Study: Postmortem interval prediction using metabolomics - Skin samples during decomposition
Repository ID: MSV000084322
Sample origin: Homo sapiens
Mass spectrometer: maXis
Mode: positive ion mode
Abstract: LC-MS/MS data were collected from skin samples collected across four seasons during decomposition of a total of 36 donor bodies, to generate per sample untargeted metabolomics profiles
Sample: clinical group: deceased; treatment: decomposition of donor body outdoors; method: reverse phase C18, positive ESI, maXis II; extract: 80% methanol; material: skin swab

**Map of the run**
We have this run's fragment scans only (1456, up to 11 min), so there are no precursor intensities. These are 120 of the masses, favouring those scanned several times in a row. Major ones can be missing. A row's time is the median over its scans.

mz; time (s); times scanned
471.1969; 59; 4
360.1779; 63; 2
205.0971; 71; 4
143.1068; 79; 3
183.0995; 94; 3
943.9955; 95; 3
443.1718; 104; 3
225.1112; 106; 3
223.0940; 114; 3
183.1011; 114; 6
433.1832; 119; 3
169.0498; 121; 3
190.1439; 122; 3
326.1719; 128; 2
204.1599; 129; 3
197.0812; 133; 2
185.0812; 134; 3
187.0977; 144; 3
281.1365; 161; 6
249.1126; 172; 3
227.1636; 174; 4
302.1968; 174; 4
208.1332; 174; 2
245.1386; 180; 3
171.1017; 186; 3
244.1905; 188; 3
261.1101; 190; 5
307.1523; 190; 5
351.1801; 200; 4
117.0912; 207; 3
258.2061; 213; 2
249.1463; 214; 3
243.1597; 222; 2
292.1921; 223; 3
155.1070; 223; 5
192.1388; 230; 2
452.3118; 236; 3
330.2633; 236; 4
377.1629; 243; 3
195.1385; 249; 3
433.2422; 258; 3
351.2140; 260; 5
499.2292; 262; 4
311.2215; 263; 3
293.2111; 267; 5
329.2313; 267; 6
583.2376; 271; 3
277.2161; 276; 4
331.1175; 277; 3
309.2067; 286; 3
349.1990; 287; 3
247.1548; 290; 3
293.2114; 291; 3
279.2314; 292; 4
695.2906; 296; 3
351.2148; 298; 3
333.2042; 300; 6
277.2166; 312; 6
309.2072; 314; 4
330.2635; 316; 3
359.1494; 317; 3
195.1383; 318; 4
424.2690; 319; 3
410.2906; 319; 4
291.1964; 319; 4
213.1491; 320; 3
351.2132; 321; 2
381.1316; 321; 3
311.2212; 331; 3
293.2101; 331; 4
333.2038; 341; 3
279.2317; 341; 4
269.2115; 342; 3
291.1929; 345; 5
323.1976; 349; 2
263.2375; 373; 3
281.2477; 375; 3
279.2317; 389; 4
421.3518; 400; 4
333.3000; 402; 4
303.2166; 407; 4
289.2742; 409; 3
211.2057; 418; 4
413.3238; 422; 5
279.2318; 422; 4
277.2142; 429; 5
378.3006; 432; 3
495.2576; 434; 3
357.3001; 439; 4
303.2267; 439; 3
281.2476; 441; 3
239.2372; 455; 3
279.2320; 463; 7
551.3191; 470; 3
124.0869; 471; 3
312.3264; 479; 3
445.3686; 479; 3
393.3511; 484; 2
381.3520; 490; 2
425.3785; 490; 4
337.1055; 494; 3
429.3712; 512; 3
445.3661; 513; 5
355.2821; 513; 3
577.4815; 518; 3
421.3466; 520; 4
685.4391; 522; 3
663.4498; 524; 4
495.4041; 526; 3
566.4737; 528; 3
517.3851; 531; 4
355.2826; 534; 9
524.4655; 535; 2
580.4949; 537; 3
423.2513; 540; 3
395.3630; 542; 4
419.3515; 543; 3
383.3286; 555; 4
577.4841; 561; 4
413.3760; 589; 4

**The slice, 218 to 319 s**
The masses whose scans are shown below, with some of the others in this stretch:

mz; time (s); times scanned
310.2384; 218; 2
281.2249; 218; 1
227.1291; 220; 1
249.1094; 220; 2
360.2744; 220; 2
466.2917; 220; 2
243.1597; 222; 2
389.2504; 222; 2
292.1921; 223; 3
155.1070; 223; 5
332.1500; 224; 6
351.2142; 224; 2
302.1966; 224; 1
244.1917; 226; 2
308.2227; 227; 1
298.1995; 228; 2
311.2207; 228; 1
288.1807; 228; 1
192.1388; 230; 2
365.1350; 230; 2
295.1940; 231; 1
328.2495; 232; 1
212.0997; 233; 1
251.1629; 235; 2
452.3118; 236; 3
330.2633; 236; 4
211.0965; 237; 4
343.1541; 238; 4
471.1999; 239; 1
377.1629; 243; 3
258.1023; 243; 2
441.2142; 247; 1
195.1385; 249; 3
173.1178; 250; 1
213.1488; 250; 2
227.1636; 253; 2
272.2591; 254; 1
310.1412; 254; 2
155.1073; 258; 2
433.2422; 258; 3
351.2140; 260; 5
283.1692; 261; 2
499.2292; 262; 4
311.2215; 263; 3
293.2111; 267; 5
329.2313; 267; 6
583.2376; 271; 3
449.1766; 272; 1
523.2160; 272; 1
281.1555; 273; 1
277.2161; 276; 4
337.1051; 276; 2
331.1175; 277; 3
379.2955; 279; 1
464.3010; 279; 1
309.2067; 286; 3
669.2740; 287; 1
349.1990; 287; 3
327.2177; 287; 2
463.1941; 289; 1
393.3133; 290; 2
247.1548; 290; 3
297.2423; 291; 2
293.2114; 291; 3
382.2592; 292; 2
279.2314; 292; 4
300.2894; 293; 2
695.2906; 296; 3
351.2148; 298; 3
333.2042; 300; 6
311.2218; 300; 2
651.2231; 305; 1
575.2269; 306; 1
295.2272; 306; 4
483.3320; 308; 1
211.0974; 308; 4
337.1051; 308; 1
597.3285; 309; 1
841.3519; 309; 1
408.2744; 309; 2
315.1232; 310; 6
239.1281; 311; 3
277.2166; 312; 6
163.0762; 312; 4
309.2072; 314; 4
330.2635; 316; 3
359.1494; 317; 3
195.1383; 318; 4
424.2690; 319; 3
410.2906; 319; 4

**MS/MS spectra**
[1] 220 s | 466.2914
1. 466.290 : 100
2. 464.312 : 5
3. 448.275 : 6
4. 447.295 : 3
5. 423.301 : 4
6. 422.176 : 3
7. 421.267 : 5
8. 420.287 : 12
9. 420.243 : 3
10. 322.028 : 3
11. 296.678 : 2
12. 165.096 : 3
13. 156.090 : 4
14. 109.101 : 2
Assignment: Mass differences fit CH2O2 to 420.287.

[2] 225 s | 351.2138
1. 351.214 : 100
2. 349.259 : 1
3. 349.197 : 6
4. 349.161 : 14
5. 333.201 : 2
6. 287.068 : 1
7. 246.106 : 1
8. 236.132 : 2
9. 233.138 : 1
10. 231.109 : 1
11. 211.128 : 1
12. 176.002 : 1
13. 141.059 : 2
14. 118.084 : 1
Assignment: Tentative composition C18H32NaO5+. This scan alone may not settle the call.

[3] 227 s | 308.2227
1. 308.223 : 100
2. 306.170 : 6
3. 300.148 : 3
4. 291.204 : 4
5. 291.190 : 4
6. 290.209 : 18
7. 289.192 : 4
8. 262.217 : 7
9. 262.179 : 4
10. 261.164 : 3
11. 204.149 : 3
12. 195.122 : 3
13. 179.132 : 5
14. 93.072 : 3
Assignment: Tentative composition C18H30NO3+.

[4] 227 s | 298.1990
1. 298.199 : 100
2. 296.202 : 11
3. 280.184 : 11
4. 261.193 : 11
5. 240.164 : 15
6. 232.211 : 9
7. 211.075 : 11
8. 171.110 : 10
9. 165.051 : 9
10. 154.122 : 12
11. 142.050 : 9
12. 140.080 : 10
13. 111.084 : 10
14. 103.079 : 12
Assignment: Tentative composition C16H28NO4+. This scan alone may not settle the call.

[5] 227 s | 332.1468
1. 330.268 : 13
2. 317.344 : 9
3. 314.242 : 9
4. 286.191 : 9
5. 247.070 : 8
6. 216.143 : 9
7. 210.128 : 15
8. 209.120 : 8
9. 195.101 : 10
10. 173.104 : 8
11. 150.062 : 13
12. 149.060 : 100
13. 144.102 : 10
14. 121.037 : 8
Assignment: Tentative composition C18H22NO5+. This scan alone may not settle the call. (p = 0.85).
Peak formulas, by exact mass: 144.102 C7H14NO2+ | 149.060 C9H9O2+ | 195.101 C11H15O3+ | 210.128 C15H16N+

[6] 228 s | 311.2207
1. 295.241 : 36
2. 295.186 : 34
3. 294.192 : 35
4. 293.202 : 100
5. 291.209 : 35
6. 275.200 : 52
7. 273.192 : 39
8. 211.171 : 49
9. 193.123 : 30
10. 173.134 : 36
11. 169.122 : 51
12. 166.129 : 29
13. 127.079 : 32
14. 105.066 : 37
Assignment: Tentative composition C18H31O4+. This scan alone may not settle the call. Much of the strong signal is not assigned to this ion.

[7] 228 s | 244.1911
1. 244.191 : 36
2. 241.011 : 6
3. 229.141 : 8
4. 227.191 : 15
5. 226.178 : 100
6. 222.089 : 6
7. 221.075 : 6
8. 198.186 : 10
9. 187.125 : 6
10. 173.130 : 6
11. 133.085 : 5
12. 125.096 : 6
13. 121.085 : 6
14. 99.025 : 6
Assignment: Tentative composition C13H26NO3+. (p = 0.78).
Peak formulas, by exact mass: 121.085 C5H13O3+ | 125.096 C8H13O+ | 198.186 C12H24NO+ | 226.178 C13H24NO2+ | 244.191 C13H26NO3+ precursor

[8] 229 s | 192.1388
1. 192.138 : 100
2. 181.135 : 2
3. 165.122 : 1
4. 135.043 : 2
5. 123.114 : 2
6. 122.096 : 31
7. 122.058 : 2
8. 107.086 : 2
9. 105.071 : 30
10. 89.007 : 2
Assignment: [M+H]+ of C12H17NO; best candidate, uncertain: C4 0 N-Acyl 2-phenylethylamine, CCCC(=O)NCCc1ccccc1. (p = 0.51).
Possible structures for C12H17NO [M+H]+ (probability): C4 0 N-Acyl 2-phenylethylamine, CCCC(=O)NCCc1ccccc1: 51% | N-Phenethylisobutyramide, CC(C)C(=O)NCCc1ccccc1: 12% | none of these: 37%
Peak formulas, by exact mass: 105.071 C8H9+ | 107.086 C8H11+ | 122.096 C8H12N+ | 192.138 C12H18NO+ precursor

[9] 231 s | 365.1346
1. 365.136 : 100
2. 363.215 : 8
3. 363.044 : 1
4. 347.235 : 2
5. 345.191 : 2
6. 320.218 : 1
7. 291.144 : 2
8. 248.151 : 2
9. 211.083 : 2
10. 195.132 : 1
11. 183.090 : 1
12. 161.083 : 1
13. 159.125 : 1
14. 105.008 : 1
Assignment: Ion formula C20H22NaO5+; adduct and structure open. Another ion of the same compound would help confirm this.

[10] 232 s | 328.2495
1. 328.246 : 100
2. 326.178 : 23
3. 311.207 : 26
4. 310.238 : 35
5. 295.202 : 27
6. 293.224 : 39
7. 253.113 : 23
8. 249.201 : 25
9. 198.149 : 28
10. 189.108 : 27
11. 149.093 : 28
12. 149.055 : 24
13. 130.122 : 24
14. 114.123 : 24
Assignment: Tentative composition C18H34NO4+. This scan alone may not settle the call. Much of the strong signal is not assigned to this ion.

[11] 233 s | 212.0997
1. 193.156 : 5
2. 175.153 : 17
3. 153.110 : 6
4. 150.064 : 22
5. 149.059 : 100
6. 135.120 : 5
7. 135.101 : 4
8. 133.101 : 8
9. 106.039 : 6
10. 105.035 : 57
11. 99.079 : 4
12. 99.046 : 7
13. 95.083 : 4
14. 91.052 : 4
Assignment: Likely formula C11H14O4 ([M+H]+, ion C11H15O4+). The selected precursor is its M+1 isotope peak. (p = 0.79)

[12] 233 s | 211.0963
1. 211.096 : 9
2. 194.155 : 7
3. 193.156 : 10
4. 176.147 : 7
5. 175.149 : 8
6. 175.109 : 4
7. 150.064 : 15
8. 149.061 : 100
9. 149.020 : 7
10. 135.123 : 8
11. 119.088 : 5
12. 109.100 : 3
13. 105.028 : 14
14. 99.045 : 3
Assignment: Tentative composition C11H15O4+. (p = 0.56).
Peak formulas, by exact mass: 149.061 C9H9O2+ | 211.096 C11H15O4+ precursor

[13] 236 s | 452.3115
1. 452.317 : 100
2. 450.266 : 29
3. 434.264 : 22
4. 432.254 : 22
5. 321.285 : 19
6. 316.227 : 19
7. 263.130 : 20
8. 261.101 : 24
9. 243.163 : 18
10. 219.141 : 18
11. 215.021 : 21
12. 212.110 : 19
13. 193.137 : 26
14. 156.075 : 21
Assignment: Tentative composition C24H42N3O5+. The call may need more than this one scan.

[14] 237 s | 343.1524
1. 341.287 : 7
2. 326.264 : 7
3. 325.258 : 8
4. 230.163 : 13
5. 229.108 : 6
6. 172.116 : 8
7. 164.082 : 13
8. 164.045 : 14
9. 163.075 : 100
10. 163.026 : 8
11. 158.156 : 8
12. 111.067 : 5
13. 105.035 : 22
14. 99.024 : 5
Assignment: [M+H]+ of C20H22O5; probably Di(propylene glycol) dibenzoate, CC(COCC(C)OC(=O)c1ccccc1)OC(=O)c1ccccc1 or a near isomer. (p = 0.74).
Possible structures for C20H22O5 [M+H]+ (probability): Di(propylene glycol) dibenzoate, CC(COCC(C)OC(=O)c1ccccc1)OC(=O)c1ccccc1: 43% | 2-(2-benzoyloxypropoxy)propyl benzoate, CC(COC(=O)c1ccccc1)OCC(C)OC(=O)c1ccccc1: 6% | 3-(3-benzoyloxypropoxy)propyl benzoate, O=C(OCCCOCCCOC(=O)c1ccccc1)c1ccccc1: 5% | none of these: 46%
Peak formulas, by exact mass: 105.035 C7H5O+ | 163.075 C10H11O2+ | 229.108 C11H17O5+

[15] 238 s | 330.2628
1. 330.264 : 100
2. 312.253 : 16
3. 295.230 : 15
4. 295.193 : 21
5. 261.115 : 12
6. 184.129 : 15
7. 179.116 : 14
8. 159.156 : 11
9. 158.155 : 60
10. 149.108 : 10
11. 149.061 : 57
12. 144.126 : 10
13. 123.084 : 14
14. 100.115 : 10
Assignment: Tentative composition C18H36NO4+.

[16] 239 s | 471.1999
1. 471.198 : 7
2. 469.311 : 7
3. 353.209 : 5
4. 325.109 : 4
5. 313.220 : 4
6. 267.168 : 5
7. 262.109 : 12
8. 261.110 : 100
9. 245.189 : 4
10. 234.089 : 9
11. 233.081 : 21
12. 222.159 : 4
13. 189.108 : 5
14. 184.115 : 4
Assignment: Likely formula C24H32O8 ([M+Na]+, ion C24H32NaO8+). This scan alone may not settle the call. (p = 0.76)

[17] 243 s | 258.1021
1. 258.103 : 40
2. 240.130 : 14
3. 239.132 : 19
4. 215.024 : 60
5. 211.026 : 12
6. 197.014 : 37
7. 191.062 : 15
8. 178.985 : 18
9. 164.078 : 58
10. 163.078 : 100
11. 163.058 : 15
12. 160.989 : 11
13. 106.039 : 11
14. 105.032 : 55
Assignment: Reads as calcium adduct ion (CaC10H20NO4+). (p = 0.52)

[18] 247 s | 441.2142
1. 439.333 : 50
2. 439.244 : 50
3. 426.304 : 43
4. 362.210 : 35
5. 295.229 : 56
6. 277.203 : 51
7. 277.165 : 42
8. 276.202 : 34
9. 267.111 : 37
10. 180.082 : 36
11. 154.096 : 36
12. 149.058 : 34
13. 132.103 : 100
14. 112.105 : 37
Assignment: No annotation.

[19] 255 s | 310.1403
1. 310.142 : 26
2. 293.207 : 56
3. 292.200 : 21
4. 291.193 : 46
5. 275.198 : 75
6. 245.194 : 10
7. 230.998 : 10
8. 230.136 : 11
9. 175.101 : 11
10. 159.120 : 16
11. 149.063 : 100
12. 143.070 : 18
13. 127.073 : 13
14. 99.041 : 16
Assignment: Tentative composition C19H20NO3+. The call may need more than this one scan. Much of the strong signal is not assigned to this ion.

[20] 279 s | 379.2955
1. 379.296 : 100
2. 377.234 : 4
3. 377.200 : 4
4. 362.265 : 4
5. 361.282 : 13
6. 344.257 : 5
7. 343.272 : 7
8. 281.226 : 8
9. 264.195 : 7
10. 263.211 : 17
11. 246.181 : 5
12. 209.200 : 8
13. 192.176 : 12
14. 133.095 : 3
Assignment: C22H39N2O3+ fits the precursor's mass; [M+H]+ of C22H38N2O3. Structure not assigned.
Peak formulas, by exact mass: 192.176 C13H22N+ | 209.200 C13H25N2+ | 263.211 C16H27N2O+ | 264.195 C16H26NO2+ | 281.226 C21H29+ | 343.272 C22H35N2O+ | 344.257 C22H34NO2+ | 361.282 C22H37N2O2+ | 379.296 C22H39N2O3+ precursor

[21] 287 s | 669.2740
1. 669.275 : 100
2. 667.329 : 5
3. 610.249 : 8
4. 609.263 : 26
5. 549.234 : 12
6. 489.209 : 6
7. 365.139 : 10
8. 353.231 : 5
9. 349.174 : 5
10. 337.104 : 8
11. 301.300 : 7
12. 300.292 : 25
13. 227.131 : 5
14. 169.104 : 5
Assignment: Formula C36H39F3N2O7 ([M+H]+), rings plus double bonds: 17. No structure assigned.

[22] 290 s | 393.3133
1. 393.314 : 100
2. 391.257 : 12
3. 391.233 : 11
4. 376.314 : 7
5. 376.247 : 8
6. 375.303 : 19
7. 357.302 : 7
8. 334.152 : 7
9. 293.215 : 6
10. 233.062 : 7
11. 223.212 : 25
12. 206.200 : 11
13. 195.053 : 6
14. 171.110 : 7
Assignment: Mass differences fit H2O to 375.303.

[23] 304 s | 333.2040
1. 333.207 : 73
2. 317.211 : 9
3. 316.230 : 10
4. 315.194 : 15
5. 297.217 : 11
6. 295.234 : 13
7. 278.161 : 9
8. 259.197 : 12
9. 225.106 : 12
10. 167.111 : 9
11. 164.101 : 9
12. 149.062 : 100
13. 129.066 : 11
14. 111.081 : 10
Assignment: Tentative composition C20H29O4+. This scan alone may not settle the call. Much of the strong signal is not assigned to this ion.

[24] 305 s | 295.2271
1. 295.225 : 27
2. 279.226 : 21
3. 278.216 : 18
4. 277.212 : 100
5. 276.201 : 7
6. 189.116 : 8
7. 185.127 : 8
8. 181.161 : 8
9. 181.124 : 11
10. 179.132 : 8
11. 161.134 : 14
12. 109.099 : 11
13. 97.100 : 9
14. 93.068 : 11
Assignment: Tentative composition C18H31O3+.

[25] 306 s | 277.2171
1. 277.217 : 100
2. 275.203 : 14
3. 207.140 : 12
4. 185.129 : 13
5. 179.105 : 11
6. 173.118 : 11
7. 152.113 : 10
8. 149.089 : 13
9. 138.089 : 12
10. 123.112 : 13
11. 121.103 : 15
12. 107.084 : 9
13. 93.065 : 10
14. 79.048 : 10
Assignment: Tentative composition C18H29O2+. This scan alone may not settle the call.

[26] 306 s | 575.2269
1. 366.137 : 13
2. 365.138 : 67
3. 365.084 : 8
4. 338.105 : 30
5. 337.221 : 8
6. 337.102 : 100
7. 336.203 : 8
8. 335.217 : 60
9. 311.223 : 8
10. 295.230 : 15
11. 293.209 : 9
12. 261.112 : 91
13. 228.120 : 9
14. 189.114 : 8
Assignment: Likely formula C31H36O9 ([M+Na]+, ion C31H36NaO9+). This scan alone may not settle the call. (p = 0.73).
Peak formulas, by exact mass: 189.114 C9H17O4+ | 337.102 C18H18NaO5+

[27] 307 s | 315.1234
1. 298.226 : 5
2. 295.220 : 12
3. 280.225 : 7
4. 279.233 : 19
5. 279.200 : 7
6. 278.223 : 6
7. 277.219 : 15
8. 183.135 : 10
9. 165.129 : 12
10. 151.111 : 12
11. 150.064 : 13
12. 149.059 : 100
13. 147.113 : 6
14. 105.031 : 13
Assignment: Tentatively Diethylene glycol dibenzoate, O=C(OCCOCCOC(=O)c1ccccc1)c1ccccc1 or a related isomer (C18H18O5, [M+H]+). (p = 0.57).
Possible structures for C18H18O5 [M+H]+ (probability): Diethylene glycol dibenzoate, O=C(OCCOCCOC(=O)c1ccccc1)c1ccccc1: 43% | none of these: 57%
Peak formulas, by exact mass: 149.059 C9H9O2+ | 151.111 C10H15O+

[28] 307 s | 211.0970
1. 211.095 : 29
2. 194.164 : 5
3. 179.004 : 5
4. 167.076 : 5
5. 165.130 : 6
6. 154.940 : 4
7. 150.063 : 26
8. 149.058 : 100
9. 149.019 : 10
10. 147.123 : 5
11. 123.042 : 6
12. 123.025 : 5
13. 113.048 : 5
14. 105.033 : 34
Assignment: Ion formula C11H15O4+; adduct and structure open. This scan alone may not settle the call. Much of the strong signal is not assigned to this ion.

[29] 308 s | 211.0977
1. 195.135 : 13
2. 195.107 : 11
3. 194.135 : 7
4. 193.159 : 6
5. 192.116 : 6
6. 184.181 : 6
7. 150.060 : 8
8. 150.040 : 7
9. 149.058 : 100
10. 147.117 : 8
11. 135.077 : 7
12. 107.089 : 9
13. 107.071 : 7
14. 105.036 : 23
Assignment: [M+H]+ of C11H14O4; best candidate, uncertain: 2-(2-Hydroxyethoxy)ethyl benzoate, O=C(OCCOCCO)c1ccccc1. This scan alone may not settle the call. (p = 0.69).
Possible structures for C11H14O4 [M+H]+ (probability): 2-(2-Hydroxyethoxy)ethyl benzoate, O=C(OCCOCCO)c1ccccc1: 69% | none of these: 31%
Peak formulas, by exact mass: 107.071 C4H11O3+ | 149.058 C9H9O2+

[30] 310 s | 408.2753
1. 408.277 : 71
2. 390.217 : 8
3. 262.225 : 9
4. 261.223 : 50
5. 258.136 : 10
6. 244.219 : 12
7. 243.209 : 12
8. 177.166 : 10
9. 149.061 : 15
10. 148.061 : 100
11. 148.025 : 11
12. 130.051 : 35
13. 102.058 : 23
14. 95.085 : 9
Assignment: Likely formula C23H37NO5 ([M+H]+, ion C23H38NO5+). (p = 0.78).
Peak formulas, by exact mass: 95.085 C7H11+ | 130.051 C5H8NO3+ | 148.025 C4H6NO5+ | 148.061 C5H10NO4+ | 243.209 C18H27+ | 258.136 C12H20NO5+ | 261.223 C18H29O+ | 408.277 C23H38NO5+ precursor

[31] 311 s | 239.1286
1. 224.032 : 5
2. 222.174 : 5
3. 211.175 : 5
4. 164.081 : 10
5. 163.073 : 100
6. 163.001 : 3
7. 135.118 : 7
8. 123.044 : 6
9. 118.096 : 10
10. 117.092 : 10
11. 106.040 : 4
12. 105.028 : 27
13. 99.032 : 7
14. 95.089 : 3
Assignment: Tentative composition C13H19O4+. This scan alone may not settle the call. Much of the strong signal is not assigned to this ion.

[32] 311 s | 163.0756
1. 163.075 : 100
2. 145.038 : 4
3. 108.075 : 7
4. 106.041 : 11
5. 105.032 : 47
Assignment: Likely formula C10H10O2 ([M+H]+, ion C10H11O2+). (p = 0.84).
Possible structures for C10H10O2 [M+H]+ (probability): Benzoylacetone, CC(=O)CC(=O)c1ccccc1: 30% | Allyl benzoate, C=CCOC(=O)c1ccccc1: 15% | 1-(7-methoxycyclohepta-1,3,4,6-tetraen-1-yl)ethanone, COC1=CC=C=CC=C1C(C)=O: 7% | none of these: 48%
Peak formulas, by exact mass: 105.032 C7H5O+ | 163.075 C10H11O2+ precursor

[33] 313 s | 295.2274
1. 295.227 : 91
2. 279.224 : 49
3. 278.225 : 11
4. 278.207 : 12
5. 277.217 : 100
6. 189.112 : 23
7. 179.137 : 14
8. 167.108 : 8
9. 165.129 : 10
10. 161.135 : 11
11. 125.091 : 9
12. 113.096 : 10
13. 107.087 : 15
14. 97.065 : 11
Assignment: Tentative composition C18H31O3+. (p = 0.85).
Peak formulas, by exact mass: 97.065 C6H9O+ | 107.087 C8H11+ | 113.096 C7H13O+ | 165.129 C11H17O+ | 167.108 C10H15O2+ | 277.217 C18H29O2+ | 295.227 C18H31O3+ precursor

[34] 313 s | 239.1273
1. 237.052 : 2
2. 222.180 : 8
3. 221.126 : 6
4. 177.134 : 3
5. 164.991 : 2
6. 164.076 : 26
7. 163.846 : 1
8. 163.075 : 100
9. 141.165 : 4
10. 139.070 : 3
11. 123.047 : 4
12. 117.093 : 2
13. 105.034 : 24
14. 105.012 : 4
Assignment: Likely formula C13H18O4 ([M+H]+, ion C13H19O4+). This scan alone may not settle the call. (p = 0.93).
Possible structures for C13H18O4 [M+H]+ (probability): 1-(2-hydroxypropoxy)propan-2-yl benzoate, CC(O)COCC(C)OC(=O)c1ccccc1: 17% | 1-(1-hydroxypropan-2-yloxy)propan-2-yl benzoate, CC(CO)OCC(C)OC(=O)c1ccccc1: 8% | 2-(2-hydroxypropoxy)propyl benzoate, CC(O)COC(C)COC(=O)c1ccccc1: 8% | 3-(3-hydroxypropoxy)propyl benzoate, O=C(OCCCOCCCO)c1ccccc1: 5% | 2-(1-hydroxypropan-2-yloxy)propyl benzoate, CC(CO)OC(C)COC(=O)c1ccccc1: 4% | none of these: 58%
Peak formulas, by exact mass: 105.034 C7H5O+ | 163.075 C10H11O2+

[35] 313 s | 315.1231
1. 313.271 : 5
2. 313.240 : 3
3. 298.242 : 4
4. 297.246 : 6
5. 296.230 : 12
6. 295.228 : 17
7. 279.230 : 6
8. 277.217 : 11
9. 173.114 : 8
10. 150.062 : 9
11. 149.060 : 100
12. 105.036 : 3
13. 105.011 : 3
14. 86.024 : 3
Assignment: Likely Diethylene glycol dibenzoate, O=C(OCCOCCOC(=O)c1ccccc1)c1ccccc1 (C18H18O5, [M+H]+). This scan alone may not settle the call. (p = 0.82).
Possible structures for C18H18O5 [M+H]+ (probability): Diethylene glycol dibenzoate, O=C(OCCOCCOC(=O)c1ccccc1)c1ccccc1: 82% | none of these: 18%
Peak formulas, by exact mass: 149.060 C9H9O2+ (*CCOC(=O)c1ccccc1)

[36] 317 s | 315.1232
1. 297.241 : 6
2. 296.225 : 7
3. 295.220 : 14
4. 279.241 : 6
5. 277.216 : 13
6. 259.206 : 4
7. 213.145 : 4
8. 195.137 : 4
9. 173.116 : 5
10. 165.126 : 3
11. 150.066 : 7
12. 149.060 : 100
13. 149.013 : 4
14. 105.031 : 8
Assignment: Tentatively Diethylene glycol dibenzoate, O=C(OCCOCCOC(=O)c1ccccc1)c1ccccc1 or a related isomer (C18H18O5, [M+H]+). (p = 0.57).
Possible structures for C18H18O5 [M+H]+ (probability): Diethylene glycol dibenzoate, O=C(OCCOCCOC(=O)c1ccccc1)c1ccccc1: 43% | none of these: 57%
Peak formulas, by exact mass: 149.060 C9H9O2+

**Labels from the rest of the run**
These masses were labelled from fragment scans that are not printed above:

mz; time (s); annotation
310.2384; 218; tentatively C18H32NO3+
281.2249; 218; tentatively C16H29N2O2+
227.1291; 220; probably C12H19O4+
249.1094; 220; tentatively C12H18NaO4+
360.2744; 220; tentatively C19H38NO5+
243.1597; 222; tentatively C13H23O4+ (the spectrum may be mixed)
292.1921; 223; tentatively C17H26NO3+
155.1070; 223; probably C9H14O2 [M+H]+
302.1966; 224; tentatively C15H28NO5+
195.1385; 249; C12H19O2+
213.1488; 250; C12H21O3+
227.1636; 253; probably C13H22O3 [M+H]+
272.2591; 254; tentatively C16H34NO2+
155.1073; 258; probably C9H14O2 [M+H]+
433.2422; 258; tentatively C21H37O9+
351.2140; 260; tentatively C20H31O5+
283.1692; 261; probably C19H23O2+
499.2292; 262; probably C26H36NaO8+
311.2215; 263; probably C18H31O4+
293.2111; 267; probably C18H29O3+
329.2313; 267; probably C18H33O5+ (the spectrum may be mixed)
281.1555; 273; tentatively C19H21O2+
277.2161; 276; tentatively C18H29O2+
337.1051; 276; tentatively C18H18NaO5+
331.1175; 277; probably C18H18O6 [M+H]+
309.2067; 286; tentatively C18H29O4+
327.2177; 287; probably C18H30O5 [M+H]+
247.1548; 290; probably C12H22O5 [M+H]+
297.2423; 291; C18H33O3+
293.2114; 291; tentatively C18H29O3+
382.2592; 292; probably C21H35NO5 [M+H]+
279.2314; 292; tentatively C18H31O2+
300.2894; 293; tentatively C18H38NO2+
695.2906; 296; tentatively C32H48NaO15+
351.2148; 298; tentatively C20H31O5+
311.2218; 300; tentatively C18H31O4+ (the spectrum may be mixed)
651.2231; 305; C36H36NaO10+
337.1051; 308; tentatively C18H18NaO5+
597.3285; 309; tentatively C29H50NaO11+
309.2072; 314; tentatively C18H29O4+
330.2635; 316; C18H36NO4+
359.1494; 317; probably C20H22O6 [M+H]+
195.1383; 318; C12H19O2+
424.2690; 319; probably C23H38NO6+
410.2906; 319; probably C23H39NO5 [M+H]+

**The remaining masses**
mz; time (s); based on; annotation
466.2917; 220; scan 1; unlabelled
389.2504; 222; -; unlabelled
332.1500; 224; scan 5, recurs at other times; tentatively C18H22NO5+ (perhaps background, or a peak's tail)
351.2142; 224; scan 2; tentatively C18H32NaO5+
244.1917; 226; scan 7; tentatively C13H26NO3+
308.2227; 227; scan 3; tentatively C18H30NO3+
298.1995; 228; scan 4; tentatively C16H28NO4+
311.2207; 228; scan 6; tentatively C18H31O4+ (the spectrum may be mixed)
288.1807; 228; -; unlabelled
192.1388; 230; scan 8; tentatively C4 0 N-Acyl 2-phenylethylamine, C12H17NO [M+H]+
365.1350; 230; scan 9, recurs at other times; probably C20H22NaO5+ (perhaps background, or a peak's tail)
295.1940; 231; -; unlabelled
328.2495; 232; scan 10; tentatively C18H34NO4+ (the spectrum may be mixed)
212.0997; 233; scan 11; perhaps an isotope peak of C11H15O4+
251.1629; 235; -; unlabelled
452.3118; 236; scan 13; tentatively C24H42N3O5+
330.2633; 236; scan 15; tentatively C18H36NO4+
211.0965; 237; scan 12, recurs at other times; tentatively C11H15O4+ (perhaps background, or a peak's tail)
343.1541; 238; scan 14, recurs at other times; likely Di(propylene glycol) dibenzoate or an isomer, C20H22O5 [M+H]+, usually a lab contaminant (perhaps background, or a peak's tail)
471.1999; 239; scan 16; probably C24H32O8 [M+Na]+
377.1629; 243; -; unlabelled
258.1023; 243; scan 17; probably a calcium adduct ion
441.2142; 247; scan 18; unlabelled
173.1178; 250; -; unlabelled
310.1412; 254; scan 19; tentatively C19H20NO3+ (the spectrum may be mixed)
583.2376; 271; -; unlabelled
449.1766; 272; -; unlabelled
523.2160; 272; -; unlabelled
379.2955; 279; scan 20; probably C22H38N2O3 [M+H]+
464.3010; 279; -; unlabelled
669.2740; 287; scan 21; probably C36H39F3N2O7 [M+H]+
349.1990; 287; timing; probably [M+Na]+ of the molecule that gives 327.2177 (C18H30O5)
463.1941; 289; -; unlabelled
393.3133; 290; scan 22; unlabelled
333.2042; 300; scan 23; tentatively C20H29O4+ (the spectrum may be mixed)
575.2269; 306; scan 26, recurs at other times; probably C31H36O9 [M+Na]+ (perhaps background, or a peak's tail)
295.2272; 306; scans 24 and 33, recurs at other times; tentatively C18H31O3+ (perhaps background, or a peak's tail)
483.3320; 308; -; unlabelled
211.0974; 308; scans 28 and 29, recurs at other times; tentatively 2-(2-Hydroxyethoxy)ethyl benzoate, C11H14O4 [M+H]+, usually a lab contaminant (perhaps background, or a peak's tail)
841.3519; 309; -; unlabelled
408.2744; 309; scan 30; probably C23H37NO5 [M+H]+
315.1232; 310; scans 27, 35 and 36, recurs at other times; likely Diethylene glycol dibenzoate, C18H18O5 [M+H]+, usually a lab contaminant (perhaps background, or a peak's tail)
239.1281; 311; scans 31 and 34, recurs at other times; probably C13H18O4 [M+H]+ (perhaps background, or a peak's tail)
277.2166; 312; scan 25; tentatively C18H29O2+
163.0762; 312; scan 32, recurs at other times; probably C10H10O2 [M+H]+ (perhaps background, or a peak's tail)

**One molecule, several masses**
- At 287 s, 2 masses probably come from one molecule, C18H30O5: 327.2177 [M+H]+ and 349.1990 [M+Na]+.